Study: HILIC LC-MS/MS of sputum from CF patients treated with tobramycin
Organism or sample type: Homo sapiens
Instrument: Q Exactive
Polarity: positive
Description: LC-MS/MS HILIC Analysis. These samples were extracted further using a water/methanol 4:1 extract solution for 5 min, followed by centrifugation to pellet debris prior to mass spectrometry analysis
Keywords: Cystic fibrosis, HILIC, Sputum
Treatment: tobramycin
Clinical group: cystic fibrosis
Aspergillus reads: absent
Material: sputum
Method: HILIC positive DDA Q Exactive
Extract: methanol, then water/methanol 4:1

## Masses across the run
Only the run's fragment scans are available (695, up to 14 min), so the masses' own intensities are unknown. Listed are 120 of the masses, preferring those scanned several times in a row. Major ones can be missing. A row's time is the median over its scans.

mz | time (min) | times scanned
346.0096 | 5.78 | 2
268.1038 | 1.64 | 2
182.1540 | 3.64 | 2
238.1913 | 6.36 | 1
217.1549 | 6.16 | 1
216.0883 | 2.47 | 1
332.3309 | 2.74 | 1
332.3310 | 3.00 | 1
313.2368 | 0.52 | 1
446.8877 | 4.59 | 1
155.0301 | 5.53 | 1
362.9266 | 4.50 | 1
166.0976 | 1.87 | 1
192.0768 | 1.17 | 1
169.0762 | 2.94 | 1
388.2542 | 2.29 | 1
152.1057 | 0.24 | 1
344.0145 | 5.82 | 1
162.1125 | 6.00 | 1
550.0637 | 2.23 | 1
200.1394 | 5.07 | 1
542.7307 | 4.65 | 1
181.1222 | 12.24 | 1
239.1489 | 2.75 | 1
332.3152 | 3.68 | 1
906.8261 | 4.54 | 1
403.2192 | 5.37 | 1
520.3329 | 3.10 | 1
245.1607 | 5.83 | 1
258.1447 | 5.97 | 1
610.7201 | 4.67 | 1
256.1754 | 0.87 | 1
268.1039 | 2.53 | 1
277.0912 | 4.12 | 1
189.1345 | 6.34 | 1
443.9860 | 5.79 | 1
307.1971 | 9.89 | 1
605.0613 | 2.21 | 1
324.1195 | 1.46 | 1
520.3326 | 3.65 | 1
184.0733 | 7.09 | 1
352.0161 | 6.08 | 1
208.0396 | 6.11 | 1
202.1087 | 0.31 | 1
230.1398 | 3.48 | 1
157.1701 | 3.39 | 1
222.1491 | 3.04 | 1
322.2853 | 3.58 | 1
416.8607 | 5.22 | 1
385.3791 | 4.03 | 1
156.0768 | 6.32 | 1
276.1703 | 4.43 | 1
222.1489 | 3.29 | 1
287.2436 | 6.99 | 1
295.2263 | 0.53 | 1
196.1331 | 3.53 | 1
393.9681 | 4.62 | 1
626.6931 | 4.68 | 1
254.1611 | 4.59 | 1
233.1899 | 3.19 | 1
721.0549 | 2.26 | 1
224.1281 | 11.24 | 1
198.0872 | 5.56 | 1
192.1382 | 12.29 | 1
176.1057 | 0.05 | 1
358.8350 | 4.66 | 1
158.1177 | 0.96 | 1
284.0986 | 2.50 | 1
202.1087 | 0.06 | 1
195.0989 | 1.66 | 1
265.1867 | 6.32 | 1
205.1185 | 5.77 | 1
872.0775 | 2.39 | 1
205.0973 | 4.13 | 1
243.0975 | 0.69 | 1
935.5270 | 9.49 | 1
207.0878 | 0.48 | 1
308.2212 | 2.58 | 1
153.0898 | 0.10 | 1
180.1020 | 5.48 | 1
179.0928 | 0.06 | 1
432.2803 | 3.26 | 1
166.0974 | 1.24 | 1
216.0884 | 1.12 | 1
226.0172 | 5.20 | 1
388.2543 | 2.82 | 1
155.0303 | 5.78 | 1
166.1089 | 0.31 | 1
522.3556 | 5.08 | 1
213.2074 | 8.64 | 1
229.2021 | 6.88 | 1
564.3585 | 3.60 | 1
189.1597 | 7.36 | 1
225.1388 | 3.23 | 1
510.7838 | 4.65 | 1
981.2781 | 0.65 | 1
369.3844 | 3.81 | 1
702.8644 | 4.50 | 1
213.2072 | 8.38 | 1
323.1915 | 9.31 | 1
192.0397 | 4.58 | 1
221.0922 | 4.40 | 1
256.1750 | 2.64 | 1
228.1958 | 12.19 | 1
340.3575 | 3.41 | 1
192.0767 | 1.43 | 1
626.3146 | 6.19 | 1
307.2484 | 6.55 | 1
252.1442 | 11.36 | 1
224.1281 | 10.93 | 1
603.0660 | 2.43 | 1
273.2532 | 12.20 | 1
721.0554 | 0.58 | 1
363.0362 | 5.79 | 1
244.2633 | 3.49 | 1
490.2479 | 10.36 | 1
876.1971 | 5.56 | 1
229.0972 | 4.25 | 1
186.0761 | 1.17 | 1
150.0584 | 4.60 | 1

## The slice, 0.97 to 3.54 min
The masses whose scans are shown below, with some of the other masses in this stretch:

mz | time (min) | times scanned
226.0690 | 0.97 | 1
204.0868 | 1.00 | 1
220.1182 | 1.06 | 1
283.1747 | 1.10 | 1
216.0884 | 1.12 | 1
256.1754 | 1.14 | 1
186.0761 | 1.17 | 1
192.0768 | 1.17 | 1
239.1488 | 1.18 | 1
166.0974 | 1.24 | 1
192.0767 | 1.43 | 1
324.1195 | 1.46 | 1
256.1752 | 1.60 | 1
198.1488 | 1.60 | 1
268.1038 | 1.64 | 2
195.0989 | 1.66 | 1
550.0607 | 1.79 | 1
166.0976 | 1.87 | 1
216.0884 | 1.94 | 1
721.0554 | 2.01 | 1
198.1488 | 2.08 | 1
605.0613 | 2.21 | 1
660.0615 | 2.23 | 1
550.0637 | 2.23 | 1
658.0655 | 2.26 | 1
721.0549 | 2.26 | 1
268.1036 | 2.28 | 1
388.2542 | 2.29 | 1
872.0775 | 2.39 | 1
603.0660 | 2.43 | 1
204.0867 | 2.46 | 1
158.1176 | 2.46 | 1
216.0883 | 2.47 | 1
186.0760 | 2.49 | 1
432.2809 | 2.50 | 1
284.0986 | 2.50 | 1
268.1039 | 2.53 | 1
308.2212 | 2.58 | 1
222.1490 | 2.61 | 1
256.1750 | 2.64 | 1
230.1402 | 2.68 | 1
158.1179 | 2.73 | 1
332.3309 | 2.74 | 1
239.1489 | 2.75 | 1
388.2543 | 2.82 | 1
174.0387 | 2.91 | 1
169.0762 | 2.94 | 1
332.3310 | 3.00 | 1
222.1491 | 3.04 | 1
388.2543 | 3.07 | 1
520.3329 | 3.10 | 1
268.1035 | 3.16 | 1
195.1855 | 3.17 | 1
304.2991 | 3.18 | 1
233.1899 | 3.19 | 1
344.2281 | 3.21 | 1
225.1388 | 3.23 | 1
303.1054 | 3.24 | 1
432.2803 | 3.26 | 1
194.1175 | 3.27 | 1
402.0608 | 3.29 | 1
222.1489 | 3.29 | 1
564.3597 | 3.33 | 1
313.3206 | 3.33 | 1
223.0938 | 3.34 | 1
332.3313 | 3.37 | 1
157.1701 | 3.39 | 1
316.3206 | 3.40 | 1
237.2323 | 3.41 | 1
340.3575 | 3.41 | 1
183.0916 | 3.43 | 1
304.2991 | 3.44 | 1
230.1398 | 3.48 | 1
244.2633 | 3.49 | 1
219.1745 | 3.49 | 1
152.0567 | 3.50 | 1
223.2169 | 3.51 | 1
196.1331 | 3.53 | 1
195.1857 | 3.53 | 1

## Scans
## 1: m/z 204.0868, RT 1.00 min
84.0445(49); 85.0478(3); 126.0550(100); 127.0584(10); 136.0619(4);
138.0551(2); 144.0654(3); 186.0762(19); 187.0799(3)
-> Assigned product ions: 186.0762 C8H12NO4+, 126.0550 C6H8NO2+, 84.0445 C4H6NO+. Ion formula C8H14NO5+; adduct and structure open. Estimated probability 1.00.

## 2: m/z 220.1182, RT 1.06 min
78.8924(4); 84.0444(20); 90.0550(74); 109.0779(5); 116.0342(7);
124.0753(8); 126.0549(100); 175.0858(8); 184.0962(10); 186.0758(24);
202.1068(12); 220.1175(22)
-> Fragments: 186.0758 C8H12NO4+, 126.0549 C6H8NO2+, 90.0550 C3H8NO2+. Likely formula C9H17NO5 ([M+H]+, ion C9H18NO5+). Estimated probability 0.99. Likely class: Organooxygen compounds.

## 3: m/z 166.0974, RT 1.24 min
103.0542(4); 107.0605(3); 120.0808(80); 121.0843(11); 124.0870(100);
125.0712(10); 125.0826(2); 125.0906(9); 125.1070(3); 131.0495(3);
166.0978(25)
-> Ion formula C8H12N3O+; adduct and structure open. Estimated probability 0.99. Likely class: Organonitrogen compounds.

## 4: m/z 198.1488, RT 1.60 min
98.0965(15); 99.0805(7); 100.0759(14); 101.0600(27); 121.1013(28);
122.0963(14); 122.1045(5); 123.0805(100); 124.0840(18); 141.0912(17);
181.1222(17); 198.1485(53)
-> Fragment formulas: 181.1222 C11H17O2+, 141.0912 C8H13O2+, 123.0805 C8H11O+, 121.1013 C9H13+, 101.0600 C5H9O2+, 98.0965 C6H12N+. Ion formula C11H20NO2+; adduct and structure open. Estimated probability 1.00.

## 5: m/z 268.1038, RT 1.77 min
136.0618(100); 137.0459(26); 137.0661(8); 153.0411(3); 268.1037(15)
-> Assigned ions: 137.0459 C5H5N4O+, 136.0618 C5H6N5+. C10H13N5O4, seen as [M+H]+; assigned to Adenosine, Nc1ncnc2c1ncn2C1OC(CO)C(O)C1O. Estimated probability 0.92.
Ranked candidates for C10H13N5O4 [M+H]+:
Adenosine, Nc1ncnc2c1ncn2C1OC(CO)C(O)C1O 0.92
other 0.08

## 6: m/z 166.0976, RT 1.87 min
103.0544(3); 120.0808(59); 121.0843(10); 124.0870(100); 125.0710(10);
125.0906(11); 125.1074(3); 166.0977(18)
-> Fragments: 125.0710 C6H9N2O+, 124.0870 C6H10N3+. Likely formula C8H11N3O ([M+H]+, ion C8H12N3O+). Estimated probability 0.98.
Ranked candidates for C8H11N3O [M+H]+:
N-(2,5-dimethylpyrimidin-4-yl)acetamide, CC(=O)Nc1nc(C)ncc1C (in silico) 0.08
N-(4,6-dimethylpyrimidin-2-yl)acetamide, CC(=O)Nc1nc(C)cc(C)n1 0.03
other 0.89

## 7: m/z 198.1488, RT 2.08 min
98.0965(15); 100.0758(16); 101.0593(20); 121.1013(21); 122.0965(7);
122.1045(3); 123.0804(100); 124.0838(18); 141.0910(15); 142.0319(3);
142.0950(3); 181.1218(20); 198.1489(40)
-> Fragments: 123.0804 C8H11O+, 121.1013 C9H13+. Ion formula C11H20NO2+; adduct and structure open. Estimated probability 1.00.

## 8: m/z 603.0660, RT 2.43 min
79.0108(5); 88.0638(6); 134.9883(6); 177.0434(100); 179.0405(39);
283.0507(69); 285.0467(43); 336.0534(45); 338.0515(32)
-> Formula C22H12F2N8O11 ([M+H]+), rings plus double bonds: 20. No structure assigned.

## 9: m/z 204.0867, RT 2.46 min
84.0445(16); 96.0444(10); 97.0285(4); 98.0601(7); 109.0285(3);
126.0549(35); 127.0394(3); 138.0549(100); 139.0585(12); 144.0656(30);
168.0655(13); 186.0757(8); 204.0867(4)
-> [M+H-H2O]+, C8H15NO6, CC(=O)NC1C(O)OC(CO)C(O)C1O, N-acetylglucosamine [level 2] Alternative with the same formula: N-Acetyl-D-Mannosamine (CC(O)=NC(C=O)C(O)C(O)C(O)CO).

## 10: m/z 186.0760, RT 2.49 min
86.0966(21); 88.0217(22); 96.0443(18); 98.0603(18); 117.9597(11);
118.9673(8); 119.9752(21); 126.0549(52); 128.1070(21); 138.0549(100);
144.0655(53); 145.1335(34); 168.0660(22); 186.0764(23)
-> Elutes with scan 9, and the two masses fit one molecule, C8H15NO6, as [M+H-H2O]+ there and [M+H-2H2O]+ here. So this ion is probably C8H12NO4+.
Ranked candidates:
N-acetylglucosamine, CC(=O)NC1C(O)OC(CO)C(O)C1O as [M+H-2H2O]+ 0.13
CC(=O)NC1C2OCC(O2)C(O)C1O as [M+H-H2O]+ 0.13
N-Acetyl-D-Mannosamine, CC(=O)NC(C=O)C(O)C(O)C(O)CO as [M+H-2H2O]+ 0.13
2-Acetamidoglucal, CC(=O)NC1=COC(CO)C(O)C1O as [M+H-H2O]+ 0.09
CC(=O)NC1=CC(O)C(CO)OC1O as [M+H-H2O]+ 0.07
other 0.45

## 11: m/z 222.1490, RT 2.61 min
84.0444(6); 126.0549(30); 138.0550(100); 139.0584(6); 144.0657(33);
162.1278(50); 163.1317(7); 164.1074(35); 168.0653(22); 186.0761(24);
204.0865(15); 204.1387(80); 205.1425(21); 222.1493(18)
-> Assigned product ions: 204.1387 C13H18NO+, 164.1074 C10H14NO+, 162.1278 C11H16N+, 138.0550 C7H8NO2+. Ion formula C13H20NO2+; adduct and structure open. Estimated probability 0.97.

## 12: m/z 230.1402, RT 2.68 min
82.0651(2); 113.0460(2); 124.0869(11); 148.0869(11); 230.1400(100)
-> Fragments: 148.0869 C8H10N3+, 124.0869 C6H10N3+. Ion formula C12H16N5+; adduct and structure open. Estimated probability 0.91.

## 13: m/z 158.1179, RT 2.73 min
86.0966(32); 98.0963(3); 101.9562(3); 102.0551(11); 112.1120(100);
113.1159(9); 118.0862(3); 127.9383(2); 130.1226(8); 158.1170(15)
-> Fragment formulas: 130.1226 C7H16NO+, 112.1120 C7H14N+, 102.0551 C4H8NO2+, 86.0966 C5H12N+. Likely formula C8H15NO2 ([M+H]+, ion C8H16NO2+). Estimated probability 0.83.

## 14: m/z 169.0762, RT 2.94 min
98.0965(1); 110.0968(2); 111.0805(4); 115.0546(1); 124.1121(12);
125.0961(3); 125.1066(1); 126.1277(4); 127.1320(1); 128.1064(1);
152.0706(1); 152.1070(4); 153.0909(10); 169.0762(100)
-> Small ions: 115.0546 C9H7+. Formula: undetermined. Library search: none.

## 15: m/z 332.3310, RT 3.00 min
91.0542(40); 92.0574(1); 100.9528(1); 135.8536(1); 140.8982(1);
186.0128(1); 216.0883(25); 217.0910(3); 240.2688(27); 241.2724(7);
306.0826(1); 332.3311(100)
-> Fragments: 240.2688 C16H34N+, 91.0542 C7H7+. [M]+ of C23H42N: Benzyl-dimethyl-tetradecylammonium, CCCCCCCCCCCCCC[N+](C)(C)Cc1ccccc1, or an isomer much like it. Estimated probability 0.93.

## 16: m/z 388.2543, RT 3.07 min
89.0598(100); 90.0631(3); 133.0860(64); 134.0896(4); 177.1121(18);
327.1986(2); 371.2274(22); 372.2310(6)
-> Neutral losses: NH3 to 371.2274. Assigned product ions: 371.2274 C16H35O9+, 177.1121 C8H17O4+, 133.0860 C6H13O3+, 89.0598 C4H9O2+. [M+NH4]+ of C16H34O9, probably Octaethylene glycol, OCCOCCOCCOCCOCCOCCOCCOCCO. Estimated probability 0.70.
Ranked candidates for C16H34O9 [M+NH4]+:
Octaethylene glycol, OCCOCCOCCOCCOCCOCCOCCOCCO 0.70
other 0.30

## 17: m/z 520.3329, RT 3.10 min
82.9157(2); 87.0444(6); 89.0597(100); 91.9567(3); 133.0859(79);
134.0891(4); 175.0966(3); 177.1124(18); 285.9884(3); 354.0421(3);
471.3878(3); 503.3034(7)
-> Peaks explained: 177.1124 C8H17O4+, 133.0859 C6H13O3+, 89.0597 C4H9O2+, 87.0444 C4H7O2+. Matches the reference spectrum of undecaethylene glycol. Formula C22H46O12, ion [M+NH4]+, structure C(COCCOCCO)OCCOCCOCCOCCOCCOCCOCCOCCO.

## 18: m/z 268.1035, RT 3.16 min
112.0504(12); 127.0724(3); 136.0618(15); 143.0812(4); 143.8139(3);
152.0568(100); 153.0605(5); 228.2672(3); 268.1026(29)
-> Neutral losses: C5H8O4 to 136.0618. Fragment formulas: 152.0568 C5H6N5O+, 143.0812 C6H11N2O2+, 136.0618 C5H6N5+, 112.0504 C4H6N3O+. Likely Adenosine, Nc1ncnc2c1ncn2C1OC(CO)C(O)C1O or a close isomer (C10H13N5O4, [M+H]+). Estimated probability 0.79.
Ranked candidates for C10H13N5O4 [M+H]+:
Adenosine, Nc1ncnc2c1ncn2C1OC(CO)C(O)C1O 0.31
other 0.69

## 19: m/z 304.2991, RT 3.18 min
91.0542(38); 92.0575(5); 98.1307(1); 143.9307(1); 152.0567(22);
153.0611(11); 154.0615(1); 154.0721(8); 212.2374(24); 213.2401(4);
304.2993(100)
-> Likely Benzododecinium, CCCCCCCCCCCC[N+](C)(C)Cc1ccccc1 or a close isomer (C21H38N, [M]+). Estimated probability 0.87.

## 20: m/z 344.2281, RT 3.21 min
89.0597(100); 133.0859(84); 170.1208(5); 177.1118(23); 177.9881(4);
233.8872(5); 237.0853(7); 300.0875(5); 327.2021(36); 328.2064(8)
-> Neutral losses: NH3 to 327.2021. Fragments: 327.2021 C14H31O8+, 177.1118 C8H17O4+, 133.0859 C6H13O3+, 89.0597 C4H9O2+. [M+NH4]+ of C14H30O8; best candidate, uncertain: heptaethylene glycol, OCCOCCOCCOCCOCCOCCOCCO. Estimated probability 0.66.
Ranked candidates for C14H30O8 [M+NH4]+:
heptaethylene glycol, OCCOCCOCCOCCOCCOCCOCCO 0.66
other 0.34

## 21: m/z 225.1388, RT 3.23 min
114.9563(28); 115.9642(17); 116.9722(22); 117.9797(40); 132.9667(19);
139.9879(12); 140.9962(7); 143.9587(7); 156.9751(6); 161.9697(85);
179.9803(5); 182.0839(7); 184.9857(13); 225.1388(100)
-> Reads as inorganic or metal-containing ion. Estimated probability 0.80.

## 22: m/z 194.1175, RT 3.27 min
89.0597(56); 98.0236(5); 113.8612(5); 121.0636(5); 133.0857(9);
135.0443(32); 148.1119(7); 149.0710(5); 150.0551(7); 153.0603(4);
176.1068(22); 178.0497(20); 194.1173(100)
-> Assigned product ions: 176.1068 C11H14NO+, 148.1119 C10H14N+, 135.0443 C8H7O2+. Ion formula C11H16NO2+; adduct and structure open. Estimated probability 0.99.

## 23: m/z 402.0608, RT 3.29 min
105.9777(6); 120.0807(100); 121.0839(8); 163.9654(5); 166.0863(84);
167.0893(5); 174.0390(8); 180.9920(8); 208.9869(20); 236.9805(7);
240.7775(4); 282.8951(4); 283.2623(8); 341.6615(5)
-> Small ions: 120.0807 C8H10N+. Possible markers: 120.0807 (phenylalanine immonium). Formula candidates: C14H16N3O9S+ 0.24. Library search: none.

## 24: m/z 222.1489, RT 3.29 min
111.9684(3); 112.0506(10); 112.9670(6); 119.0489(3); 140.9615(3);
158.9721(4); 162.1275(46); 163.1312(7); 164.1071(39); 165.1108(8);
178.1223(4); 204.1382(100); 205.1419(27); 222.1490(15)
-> Assigned ions: 204.1382 C13H18NO+, 164.1071 C10H14NO+, 162.1275 C11H16N+. Ion formula C13H20NO2+; adduct and structure open. Estimated probability 0.99.

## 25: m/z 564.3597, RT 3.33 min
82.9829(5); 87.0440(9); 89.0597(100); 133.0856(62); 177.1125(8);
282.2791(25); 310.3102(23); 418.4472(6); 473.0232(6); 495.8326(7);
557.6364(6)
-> Ion formula C24H54NO13+; adduct and structure open. Estimated probability 1.00.

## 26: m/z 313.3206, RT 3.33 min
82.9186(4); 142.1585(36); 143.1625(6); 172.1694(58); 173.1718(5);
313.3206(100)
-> Likely formula C19H40N2O ([M+H]+, ion C19H41N2O+). A better scan would help confirm this. Estimated probability 0.73.

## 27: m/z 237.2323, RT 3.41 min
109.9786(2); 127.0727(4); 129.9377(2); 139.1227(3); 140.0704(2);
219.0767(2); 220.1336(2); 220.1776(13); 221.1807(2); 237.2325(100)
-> Small ions: 139.1227 C8H15N2+. Formula: undetermined. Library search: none.

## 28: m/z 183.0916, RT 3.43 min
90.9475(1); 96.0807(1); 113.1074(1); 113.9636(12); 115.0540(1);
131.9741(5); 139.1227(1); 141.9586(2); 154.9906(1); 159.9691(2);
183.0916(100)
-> Small ions: 115.0540 C9H7+. Formula: undetermined. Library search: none.

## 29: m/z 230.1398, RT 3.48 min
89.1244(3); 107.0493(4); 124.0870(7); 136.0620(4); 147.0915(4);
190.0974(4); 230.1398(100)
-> Best ion formula, uncertain: C12H16N5+. A better scan would help confirm this. Estimated probability 0.85.

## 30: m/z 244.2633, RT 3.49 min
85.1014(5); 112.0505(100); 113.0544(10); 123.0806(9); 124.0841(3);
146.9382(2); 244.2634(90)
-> Formula: undetermined. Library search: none.

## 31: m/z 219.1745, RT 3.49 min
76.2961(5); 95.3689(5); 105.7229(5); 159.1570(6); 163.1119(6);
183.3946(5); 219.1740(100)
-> Neutral losses: C4H8 to 163.1119. Ion formula C15H23O+; adduct and structure open. A better scan would help confirm this.

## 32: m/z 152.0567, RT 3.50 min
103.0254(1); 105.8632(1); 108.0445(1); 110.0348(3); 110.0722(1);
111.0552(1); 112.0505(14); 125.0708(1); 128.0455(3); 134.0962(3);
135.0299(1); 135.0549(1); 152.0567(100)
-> Ion formula C5H6N5O+; adduct and structure open. A better scan would help confirm this. Estimated probability 0.98.

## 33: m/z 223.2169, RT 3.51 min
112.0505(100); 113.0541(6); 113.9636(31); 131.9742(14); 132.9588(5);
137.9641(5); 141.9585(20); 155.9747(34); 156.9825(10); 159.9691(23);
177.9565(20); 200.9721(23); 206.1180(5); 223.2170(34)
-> Best ion formula, uncertain: C14H27N2+. Another ion of the same compound would help confirm this. Much of the strong signal is not assigned to this ion.

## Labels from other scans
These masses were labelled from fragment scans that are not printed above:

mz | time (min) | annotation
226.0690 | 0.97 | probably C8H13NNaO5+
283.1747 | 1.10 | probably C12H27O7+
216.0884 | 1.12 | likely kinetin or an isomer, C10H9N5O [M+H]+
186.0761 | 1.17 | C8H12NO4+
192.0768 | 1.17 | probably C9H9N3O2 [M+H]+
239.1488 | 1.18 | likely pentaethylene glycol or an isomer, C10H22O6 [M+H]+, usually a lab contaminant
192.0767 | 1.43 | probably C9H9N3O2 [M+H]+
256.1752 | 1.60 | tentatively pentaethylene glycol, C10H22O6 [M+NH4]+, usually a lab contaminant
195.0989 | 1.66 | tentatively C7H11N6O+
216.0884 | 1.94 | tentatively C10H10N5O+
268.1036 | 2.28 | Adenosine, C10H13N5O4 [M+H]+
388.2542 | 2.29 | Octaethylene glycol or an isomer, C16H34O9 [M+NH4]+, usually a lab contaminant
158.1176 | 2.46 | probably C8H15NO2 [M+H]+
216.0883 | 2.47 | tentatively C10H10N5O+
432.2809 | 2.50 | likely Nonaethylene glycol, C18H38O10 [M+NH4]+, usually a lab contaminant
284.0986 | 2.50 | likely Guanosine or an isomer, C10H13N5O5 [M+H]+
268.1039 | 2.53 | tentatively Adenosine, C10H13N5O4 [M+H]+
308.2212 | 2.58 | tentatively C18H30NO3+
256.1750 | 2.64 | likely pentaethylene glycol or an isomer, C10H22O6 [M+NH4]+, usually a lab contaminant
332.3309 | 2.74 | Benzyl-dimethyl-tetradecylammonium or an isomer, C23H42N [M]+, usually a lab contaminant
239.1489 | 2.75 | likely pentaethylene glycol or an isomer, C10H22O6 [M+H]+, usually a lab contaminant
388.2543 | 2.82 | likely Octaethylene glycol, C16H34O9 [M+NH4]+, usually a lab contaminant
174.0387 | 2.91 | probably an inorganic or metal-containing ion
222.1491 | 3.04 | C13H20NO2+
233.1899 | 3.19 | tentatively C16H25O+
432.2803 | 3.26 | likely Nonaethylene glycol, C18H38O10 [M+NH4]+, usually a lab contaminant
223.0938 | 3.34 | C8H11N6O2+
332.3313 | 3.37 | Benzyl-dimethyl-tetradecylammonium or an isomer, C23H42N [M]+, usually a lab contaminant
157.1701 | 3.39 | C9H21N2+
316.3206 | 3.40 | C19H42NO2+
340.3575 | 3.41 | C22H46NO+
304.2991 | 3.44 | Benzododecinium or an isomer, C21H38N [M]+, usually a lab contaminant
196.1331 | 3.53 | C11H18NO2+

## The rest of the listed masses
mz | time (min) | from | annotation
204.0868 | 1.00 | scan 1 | C8H14NO5+
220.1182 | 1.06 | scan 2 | probably C9H17NO5 [M+H]+
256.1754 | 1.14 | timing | probably [M+NH4]+ of the molecule that gives 239.1488 (likely pentaethylene glycol or an isomer), usually a lab contaminant
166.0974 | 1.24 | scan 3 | C8H12N3O+
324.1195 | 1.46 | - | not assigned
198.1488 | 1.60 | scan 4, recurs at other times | C11H20NO2+ (perhaps background, or a peak's tail)
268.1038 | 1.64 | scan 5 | Adenosine, C10H13N5O4 [M+H]+
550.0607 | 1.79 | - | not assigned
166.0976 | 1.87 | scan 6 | probably C8H11N3O [M+H]+
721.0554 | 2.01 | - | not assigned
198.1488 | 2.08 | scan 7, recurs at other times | C11H20NO2+ (perhaps background, or a peak's tail)
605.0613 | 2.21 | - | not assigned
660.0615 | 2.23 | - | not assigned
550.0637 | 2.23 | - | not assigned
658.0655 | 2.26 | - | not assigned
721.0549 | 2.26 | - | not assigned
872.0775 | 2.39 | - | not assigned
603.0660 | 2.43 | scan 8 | probably C22H12F2N8O11 [M+H]+
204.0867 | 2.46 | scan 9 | putatively N-acetylglucosamine or an isomer, C8H15NO6 [M+H-H2O]+
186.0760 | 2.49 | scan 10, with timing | probably [M+H-2H2O]+ of the molecule that gives 204.0867 (putatively N-acetylglucosamine or an isomer)
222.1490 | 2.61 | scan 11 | C13H20NO2+
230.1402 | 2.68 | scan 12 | C12H16N5+
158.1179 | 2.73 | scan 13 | probably C8H15NO2 [M+H]+
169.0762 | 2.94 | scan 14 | not assigned
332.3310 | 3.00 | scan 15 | Benzyl-dimethyl-tetradecylammonium or an isomer, C23H42N [M]+, usually a lab contaminant
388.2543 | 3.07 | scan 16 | likely Octaethylene glycol, C16H34O9 [M+NH4]+, usually a lab contaminant
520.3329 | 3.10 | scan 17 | putatively undecaethylene glycol, C22H46O12 [M+NH4]+, usually a lab contaminant
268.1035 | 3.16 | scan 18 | likely Adenosine or an isomer, C10H13N5O4 [M+H]+
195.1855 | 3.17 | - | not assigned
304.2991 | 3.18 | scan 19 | likely Benzododecinium or an isomer, C21H38N [M]+, usually a lab contaminant
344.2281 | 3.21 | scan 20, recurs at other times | tentatively heptaethylene glycol, C14H30O8 [M+NH4]+, usually a lab contaminant (perhaps background, or a peak's tail)
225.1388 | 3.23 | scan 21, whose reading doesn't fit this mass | not assigned
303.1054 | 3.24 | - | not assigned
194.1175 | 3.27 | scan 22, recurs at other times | C11H16NO2+ (perhaps background, or a peak's tail)
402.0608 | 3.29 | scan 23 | not assigned
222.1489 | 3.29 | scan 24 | C13H20NO2+
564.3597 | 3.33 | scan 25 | C24H54NO13+
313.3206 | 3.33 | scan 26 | probably C19H40N2O [M+H]+
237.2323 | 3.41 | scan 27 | not assigned
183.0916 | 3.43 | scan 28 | not assigned
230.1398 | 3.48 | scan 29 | tentatively C12H16N5+
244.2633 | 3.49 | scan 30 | not assigned
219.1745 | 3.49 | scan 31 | probably C15H23O+
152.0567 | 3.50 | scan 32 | probably C5H6N5O+
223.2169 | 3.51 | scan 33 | tentatively C14H27N2+ (the spectrum may be mixed)
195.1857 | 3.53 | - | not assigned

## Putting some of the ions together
- At 1.18 min, 2 masses probably come from one molecule, likely pentaethylene glycol or an isomer (C10H22O6), usually a lab contaminant: 239.1488 [M+H]+ and 256.1754 [M+NH4]+.
- At 2.46 min, 2 masses probably come from one molecule, putatively N-acetylglucosamine or an isomer (C8H15NO6): 204.0867 [M+H-H2O]+ and 186.0760 [M+H-2H2O]+.